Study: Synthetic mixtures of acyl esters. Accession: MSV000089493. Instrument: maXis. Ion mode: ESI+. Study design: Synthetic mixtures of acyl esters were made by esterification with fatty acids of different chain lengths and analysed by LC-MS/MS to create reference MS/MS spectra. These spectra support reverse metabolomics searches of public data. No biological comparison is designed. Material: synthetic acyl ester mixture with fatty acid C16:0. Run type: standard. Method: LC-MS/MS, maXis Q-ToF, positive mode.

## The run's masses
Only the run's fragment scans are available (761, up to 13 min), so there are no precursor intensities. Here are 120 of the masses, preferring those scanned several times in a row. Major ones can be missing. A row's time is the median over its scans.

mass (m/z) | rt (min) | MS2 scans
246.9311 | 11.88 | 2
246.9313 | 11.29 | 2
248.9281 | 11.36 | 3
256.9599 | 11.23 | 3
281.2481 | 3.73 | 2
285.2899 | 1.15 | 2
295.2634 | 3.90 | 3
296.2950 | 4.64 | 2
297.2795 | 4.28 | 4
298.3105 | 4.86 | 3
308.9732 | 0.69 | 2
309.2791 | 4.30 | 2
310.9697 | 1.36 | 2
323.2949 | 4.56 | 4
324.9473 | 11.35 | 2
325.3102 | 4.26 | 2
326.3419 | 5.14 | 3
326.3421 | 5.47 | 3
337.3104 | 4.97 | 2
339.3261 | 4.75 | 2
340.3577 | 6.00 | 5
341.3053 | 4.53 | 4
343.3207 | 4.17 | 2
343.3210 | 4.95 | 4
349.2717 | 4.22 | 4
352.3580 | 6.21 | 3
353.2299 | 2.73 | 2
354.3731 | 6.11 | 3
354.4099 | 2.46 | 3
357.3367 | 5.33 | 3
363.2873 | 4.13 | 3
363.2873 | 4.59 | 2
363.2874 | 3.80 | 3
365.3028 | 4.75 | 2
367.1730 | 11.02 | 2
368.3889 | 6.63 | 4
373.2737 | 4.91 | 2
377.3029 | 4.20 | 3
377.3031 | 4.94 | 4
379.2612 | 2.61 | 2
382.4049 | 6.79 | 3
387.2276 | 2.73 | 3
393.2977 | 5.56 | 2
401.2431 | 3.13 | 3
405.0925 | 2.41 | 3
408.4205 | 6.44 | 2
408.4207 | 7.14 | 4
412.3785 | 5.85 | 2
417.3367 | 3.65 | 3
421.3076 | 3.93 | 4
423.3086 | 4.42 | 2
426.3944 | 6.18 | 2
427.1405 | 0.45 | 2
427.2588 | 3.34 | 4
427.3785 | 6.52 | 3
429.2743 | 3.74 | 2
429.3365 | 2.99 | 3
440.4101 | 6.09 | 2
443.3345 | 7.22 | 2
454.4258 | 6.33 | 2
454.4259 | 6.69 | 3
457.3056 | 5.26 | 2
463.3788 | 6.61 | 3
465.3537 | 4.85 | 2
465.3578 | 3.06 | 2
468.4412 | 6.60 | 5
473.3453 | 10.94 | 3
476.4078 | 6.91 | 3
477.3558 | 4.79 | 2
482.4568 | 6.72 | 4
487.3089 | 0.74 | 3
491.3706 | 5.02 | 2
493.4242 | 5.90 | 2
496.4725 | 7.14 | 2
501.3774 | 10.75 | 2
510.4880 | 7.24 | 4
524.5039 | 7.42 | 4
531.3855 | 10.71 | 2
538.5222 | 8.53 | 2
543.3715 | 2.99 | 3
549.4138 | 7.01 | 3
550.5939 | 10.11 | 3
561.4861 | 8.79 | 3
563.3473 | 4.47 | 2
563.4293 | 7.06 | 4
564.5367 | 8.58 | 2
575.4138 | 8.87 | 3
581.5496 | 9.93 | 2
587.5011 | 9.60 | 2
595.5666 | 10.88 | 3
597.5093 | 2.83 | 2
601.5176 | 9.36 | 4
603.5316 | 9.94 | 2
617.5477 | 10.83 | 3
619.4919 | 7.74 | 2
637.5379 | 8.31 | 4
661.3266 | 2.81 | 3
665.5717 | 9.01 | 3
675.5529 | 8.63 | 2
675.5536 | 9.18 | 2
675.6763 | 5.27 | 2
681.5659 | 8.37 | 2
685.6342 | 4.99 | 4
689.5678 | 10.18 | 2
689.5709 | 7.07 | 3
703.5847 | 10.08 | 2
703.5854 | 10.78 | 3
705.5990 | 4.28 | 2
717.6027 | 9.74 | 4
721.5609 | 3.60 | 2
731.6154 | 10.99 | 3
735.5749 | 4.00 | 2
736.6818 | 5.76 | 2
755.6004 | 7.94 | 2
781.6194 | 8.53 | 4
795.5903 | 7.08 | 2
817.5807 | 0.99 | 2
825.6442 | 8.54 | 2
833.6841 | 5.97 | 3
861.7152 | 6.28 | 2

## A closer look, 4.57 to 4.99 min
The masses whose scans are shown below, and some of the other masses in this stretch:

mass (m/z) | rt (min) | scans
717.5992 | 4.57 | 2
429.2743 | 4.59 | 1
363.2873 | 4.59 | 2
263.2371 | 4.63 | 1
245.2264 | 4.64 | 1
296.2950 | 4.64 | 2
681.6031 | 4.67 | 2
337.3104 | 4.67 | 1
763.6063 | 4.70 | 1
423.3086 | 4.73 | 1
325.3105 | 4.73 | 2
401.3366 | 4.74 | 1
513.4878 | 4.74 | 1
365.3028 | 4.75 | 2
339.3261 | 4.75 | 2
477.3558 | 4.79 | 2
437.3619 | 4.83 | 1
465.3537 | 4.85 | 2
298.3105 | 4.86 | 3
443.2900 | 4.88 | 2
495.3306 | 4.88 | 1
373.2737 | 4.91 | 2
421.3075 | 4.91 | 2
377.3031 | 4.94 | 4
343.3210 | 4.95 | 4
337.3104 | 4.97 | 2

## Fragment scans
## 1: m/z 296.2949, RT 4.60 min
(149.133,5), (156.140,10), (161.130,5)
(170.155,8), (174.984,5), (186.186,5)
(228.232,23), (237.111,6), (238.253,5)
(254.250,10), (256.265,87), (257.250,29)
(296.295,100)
The ion is C19H38NO+.

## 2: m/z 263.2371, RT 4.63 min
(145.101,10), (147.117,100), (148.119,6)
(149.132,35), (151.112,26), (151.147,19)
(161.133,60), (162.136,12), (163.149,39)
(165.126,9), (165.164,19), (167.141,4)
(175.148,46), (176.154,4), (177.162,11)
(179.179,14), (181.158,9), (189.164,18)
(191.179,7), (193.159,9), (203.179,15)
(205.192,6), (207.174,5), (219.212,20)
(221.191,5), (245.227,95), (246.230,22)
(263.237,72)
The ion is C18H31O+. May be an in-source fragment.
Peak assignments: 263.237 = C18H31O+ precursor; 221.191 = C15H25O+ (loss of C3H6); 207.174 = C14H23O+ (loss of C4H8); 203.179 = C15H23+ (loss of C3H8O); 193.159 = C13H21O+ (loss of C5H10); 191.179 = C14H23+ (loss of C4H8O); 189.164 = C14H21+ (loss of C4H10O); 181.158 = C12H21O+ (loss of C6H10); 179.179 = C13H23+ (loss of C5H8O); 175.148 = C13H19+ (loss of C5H12O); 165.164 = C12H21+ (loss of C6H10O); 161.133 = C12H17+; 151.147 = C11H19+; 151.112 = C10H15O+; 149.132 = C11H17+; 147.117 = C11H15+

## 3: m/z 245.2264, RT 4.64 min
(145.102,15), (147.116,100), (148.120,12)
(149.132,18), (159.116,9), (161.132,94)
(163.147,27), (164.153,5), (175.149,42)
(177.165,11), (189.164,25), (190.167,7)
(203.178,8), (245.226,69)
The ion is C18H29+. May be an in-source fragment.
Peak assignments: 245.226 = C18H29+ precursor; 203.178 = C15H23+ (loss of C3H6); 189.164 = C14H21+ (loss of C4H8); 175.149 = C13H19+ (loss of C5H10); 163.147 = C12H19+ (loss of C6H10); 161.132 = C12H17+ (loss of C6H12); 159.116 = C12H15+ (loss of C6H14); 149.132 = C11H17+ (loss of C7H12); 147.116 = C11H15+ (loss of C7H14); 145.102 = C11H13+

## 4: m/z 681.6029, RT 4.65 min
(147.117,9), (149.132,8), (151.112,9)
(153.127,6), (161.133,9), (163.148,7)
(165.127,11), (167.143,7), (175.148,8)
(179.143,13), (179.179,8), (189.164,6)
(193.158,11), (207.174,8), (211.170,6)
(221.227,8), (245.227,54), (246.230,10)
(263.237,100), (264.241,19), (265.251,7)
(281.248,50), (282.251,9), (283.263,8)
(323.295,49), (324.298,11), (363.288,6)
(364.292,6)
The ion is C42H81O6+. Class: Fatty Acyls.
Peak assignments: 323.295 = C21H39O2+; 283.263 = C18H35O2+; 281.248 = C18H33O2+; 265.251 = C18H33O+; 263.237 = C18H31O+; 245.227 = C18H29+; 221.227 = C16H29+; 211.170 = C13H23O2+; 207.174 = C14H23O+; 193.158 = C13H21O+; 189.164 = C14H21+; 179.179 = C13H23+; 179.143 = C12H19O+; 175.148 = C13H19+; 167.143 = C11H19O+; 165.127 = C11H17O+; 163.148 = C12H19+; 161.133 = C12H17+; 153.127 = C10H17O+; 151.112 = C10H15O+; 149.132 = C11H17+; 147.117 = C11H15+

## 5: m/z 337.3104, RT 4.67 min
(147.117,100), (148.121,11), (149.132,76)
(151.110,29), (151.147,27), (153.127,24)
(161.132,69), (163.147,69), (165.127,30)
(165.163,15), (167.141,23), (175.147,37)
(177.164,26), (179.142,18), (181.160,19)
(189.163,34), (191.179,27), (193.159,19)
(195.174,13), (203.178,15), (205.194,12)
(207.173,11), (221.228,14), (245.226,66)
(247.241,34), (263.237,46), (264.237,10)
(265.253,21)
Ion C22H41O2+, likely [M+H]+ of C22H40O2; structure open. Class: Fatty Acyls.
Peak assignments: 265.253 = C18H33O+ (loss of C4H8O); 263.237 = C18H31O+ (loss of C4H10O); 247.241 = C18H31+ (loss of C4H10O2); 207.173 = C14H23O+; 195.174 = C13H23O+; 193.159 = C13H21O+; 191.179 = C14H23+; 177.164 = C13H21+; 165.163 = C12H21+; 165.127 = C11H17O+; 163.147 = C12H19+; 161.132 = C12H17+; 153.127 = C10H17O+; 151.147 = C11H19+; 149.132 = C11H17+; 147.117 = C11H15+

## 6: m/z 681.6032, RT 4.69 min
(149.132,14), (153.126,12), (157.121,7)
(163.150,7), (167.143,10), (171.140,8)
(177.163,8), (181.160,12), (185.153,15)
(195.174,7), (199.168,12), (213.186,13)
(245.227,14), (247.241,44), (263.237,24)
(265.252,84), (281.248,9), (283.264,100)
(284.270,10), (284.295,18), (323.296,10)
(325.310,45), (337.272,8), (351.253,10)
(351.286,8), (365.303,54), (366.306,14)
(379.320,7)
Ion C42H81O6+, likely [M+H]+ of C42H80O6; structure open.
Peak assignments: 379.320 = C24H43O3+; 351.253 = C21H35O4+; 337.272 = C21H37O3+; 325.310 = C21H41O2+; 283.264 = C18H35O2+; 265.252 = C18H33O+; 263.237 = C18H31O+; 247.241 = C18H31+; 245.227 = C18H29+; 195.174 = C13H23O+; 185.153 = C11H21O2+; 177.163 = C13H21+; 167.143 = C11H19O+; 157.121 = C9H17O2+; 153.126 = C10H17O+; 149.132 = C11H17+

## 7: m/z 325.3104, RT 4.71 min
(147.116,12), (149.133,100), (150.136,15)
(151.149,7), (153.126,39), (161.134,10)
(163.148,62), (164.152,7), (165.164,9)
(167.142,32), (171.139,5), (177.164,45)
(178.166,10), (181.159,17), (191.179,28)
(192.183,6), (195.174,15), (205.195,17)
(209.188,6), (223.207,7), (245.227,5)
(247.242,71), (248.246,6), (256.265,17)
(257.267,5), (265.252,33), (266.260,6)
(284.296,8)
Ion C21H41O2+, likely [M+H]+ of C21H40O2; structure open. Class: Fatty Acyls.
Peak assignments: 265.252 = C18H33O+ (loss of C3H8O); 247.242 = C18H31+; 245.227 = C18H29+; 195.174 = C13H23O+; 181.159 = C12H21O+; 177.164 = C13H21+; 167.142 = C11H19O+; 165.164 = C12H21+; 163.148 = C12H19+; 153.126 = C10H17O+; 151.149 = C11H19+; 149.133 = C11H17+; 147.116 = C11H15+

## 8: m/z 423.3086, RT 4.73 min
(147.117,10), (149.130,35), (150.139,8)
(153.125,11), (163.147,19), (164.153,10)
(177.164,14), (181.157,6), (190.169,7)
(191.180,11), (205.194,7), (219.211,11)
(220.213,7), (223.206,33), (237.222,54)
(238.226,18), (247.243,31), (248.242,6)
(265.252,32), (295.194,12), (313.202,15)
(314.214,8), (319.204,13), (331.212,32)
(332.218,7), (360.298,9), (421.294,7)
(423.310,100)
Best ion formula, uncertain: C23H44NaO5+. This scan alone may not settle the call.
Peak assignments: 423.310 = C23H44NaO5+ precursor; 265.252 = C18H33O+; 237.222 = C16H29O+; 223.206 = C15H27O+; 219.211 = C16H27+; 205.194 = C15H25+; 181.157 = C10H22NaO+; 177.164 = C13H21+; 153.125 = C8H18NaO+; 147.117 = C11H15+

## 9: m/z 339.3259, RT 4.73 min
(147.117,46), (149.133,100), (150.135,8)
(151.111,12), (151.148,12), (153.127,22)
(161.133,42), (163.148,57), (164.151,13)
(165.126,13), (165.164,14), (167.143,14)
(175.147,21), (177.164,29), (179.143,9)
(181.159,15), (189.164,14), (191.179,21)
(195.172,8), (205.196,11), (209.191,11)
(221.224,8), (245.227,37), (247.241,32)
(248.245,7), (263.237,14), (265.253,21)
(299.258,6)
Ion C22H43O2+, likely [M+H]+ of C22H42O2; structure open.
Peak assignments: 265.253 = C18H33O+ (loss of C4H10O); 209.191 = C14H25O+; 181.159 = C12H21O+; 179.143 = C12H19O+; 177.164 = C13H21+; 175.147 = C13H19+; 167.143 = C11H19O+; 165.164 = C12H21+; 163.148 = C12H19+; 161.133 = C12H17+; 153.127 = C10H17O+; 151.148 = C11H19+; 151.111 = C10H15O+; 149.133 = C11H17+; 147.117 = C11H15+

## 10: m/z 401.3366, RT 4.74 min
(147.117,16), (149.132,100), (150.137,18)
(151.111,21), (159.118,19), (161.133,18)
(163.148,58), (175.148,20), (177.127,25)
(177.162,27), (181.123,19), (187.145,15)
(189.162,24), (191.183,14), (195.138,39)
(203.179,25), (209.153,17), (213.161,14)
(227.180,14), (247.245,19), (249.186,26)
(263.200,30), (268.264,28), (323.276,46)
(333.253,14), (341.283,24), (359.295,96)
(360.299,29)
Low-mass fragments fit 163.148 C12H19+, 161.133 C12H17+, 149.132 C11H17+.

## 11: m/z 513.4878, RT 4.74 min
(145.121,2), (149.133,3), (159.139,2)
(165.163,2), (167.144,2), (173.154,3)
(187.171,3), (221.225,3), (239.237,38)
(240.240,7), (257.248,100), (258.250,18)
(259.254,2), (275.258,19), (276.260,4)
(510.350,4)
The ion at 257.248 would be the monomer if this is a proton-bound dimer. Ranked ion formulas (unconfirmed): C32H65O4+ 0.79. The first would be C32H64O4 as [M+H]+. Under C32H65O4+: assigned product ions: 275.258 C16H35O3+, 257.248 C16H33O2+, 239.237 C16H31O+.

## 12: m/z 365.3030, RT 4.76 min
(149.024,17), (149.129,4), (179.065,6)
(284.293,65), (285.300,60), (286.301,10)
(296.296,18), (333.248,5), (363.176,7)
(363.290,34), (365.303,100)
The ion is C21H42NaO3+. This ion alone may not settle the call.

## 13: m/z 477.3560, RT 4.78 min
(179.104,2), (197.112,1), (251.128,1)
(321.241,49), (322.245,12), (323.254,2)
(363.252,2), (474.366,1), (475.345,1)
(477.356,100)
Best ion formula, uncertain: C29H49O5+. This scan alone may not settle the call.

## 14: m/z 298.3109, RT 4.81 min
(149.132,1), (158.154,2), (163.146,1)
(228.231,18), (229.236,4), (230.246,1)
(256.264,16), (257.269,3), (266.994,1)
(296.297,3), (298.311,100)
The ion is C19H40NO+. This scan alone may not settle the call.

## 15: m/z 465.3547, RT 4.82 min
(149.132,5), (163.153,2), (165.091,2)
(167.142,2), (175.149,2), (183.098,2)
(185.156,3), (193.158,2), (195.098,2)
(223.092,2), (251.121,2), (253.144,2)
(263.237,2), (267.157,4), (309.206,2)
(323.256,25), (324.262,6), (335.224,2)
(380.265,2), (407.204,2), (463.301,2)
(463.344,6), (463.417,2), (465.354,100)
Best ion formula, uncertain: C26H50NaO5+. This ion alone may not settle the call.
Peak assignments: 465.354 = C26H50NaO5+ precursor; 323.256 = C18H36NaO3+; 267.157 = C13H24NaO4+; 263.237 = C18H31O+; 195.098 = C9H16NaO3+; 193.158 = C13H21O+; 183.098 = C8H16NaO3+; 175.149 = C13H19+; 167.142 = C11H19O+; 165.091 = C10H13O2+; 149.132 = C11H17+

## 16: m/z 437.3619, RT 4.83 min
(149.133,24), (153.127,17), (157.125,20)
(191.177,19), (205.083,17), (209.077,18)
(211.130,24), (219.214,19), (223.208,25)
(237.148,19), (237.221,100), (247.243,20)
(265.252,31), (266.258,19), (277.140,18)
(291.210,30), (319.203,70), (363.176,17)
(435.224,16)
Best ion formula, uncertain: C27H49O4+. This scan alone may not settle the call.

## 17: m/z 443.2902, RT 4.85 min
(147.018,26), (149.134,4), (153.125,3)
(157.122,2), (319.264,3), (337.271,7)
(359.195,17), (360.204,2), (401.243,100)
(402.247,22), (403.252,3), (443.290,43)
Losses from the precursor: C3H6 to 401.243. Ranked ion formulas (unconfirmed): C22H45NaO5P+ 0.17.

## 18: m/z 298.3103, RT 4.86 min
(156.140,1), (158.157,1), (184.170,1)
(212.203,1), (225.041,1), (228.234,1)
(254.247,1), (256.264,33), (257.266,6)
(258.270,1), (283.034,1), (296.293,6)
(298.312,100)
Ion C19H40NO+, likely [M+H]+ of C19H39NO; structure open. Class: Fatty Acyls.
Peak assignments: 298.312 = C19H40NO+ precursor; 256.264 = C16H34NO+ (loss of C3H6)

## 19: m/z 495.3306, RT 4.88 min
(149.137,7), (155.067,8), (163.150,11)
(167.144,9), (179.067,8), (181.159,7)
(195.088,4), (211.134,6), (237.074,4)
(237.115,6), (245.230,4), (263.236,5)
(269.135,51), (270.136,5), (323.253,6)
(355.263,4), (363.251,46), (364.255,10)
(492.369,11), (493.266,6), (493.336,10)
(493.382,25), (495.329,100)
Ion C26H48NaO7+, likely [M+Na]+ of C26H48O7; structure open. This scan alone may not settle the call.
Peak assignments: 495.329 = C26H48NaO7+ precursor; 363.251 = C20H36NaO4+; 355.263 = C24H35O2+; 269.135 = C12H22NaO5+; 263.236 = C18H31O+; 237.074 = C10H14NaO5+; 181.159 = C12H21O+; 167.144 = C11H19O+; 155.067 = C6H12NaO3+

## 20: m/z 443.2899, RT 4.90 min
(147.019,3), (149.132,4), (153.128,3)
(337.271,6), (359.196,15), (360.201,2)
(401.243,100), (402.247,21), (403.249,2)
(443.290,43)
Losses from the precursor: C3H6 to 401.243. Ranked ion formulas (unconfirmed): C22H45NaO5P+ 0.24; C26H39N2O4+ 0.12.

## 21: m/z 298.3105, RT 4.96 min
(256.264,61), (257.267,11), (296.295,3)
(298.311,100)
Ion C19H40NO+, likely [M+H]+ of C19H39NO; structure open.
Peak assignments: 298.311 = C19H40NO+ precursor; 256.264 = C16H34NO+ (loss of C3H6)

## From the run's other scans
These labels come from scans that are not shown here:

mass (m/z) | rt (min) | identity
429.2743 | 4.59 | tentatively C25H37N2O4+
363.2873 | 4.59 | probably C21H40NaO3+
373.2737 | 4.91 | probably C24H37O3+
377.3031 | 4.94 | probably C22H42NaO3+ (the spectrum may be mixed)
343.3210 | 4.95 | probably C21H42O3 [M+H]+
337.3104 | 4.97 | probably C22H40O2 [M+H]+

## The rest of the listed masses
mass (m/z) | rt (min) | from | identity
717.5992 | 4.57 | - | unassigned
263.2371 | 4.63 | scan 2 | C18H31O+
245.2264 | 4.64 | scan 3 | C18H29+
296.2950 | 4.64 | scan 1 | probably C19H38NO+
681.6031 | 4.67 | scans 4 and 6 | probably C42H80O6 [M+H]+
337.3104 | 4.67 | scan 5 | probably C22H40O2 [M+H]+
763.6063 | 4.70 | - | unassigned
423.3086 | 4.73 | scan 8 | tentatively C23H44NaO5+
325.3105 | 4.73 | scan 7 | probably C21H40O2 [M+H]+
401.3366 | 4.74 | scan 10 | unassigned
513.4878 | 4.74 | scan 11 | unassigned
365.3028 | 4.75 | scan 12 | probably C21H42NaO3+
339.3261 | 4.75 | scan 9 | probably C22H42O2 [M+H]+
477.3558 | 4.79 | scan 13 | tentatively C29H49O5+
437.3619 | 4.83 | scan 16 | tentatively C27H49O4+
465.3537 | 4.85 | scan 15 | tentatively C26H50NaO5+
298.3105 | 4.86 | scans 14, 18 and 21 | probably C19H39NO [M+H]+
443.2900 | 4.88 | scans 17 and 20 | unassigned
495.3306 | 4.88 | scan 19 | probably C26H48O7 [M+Na]+
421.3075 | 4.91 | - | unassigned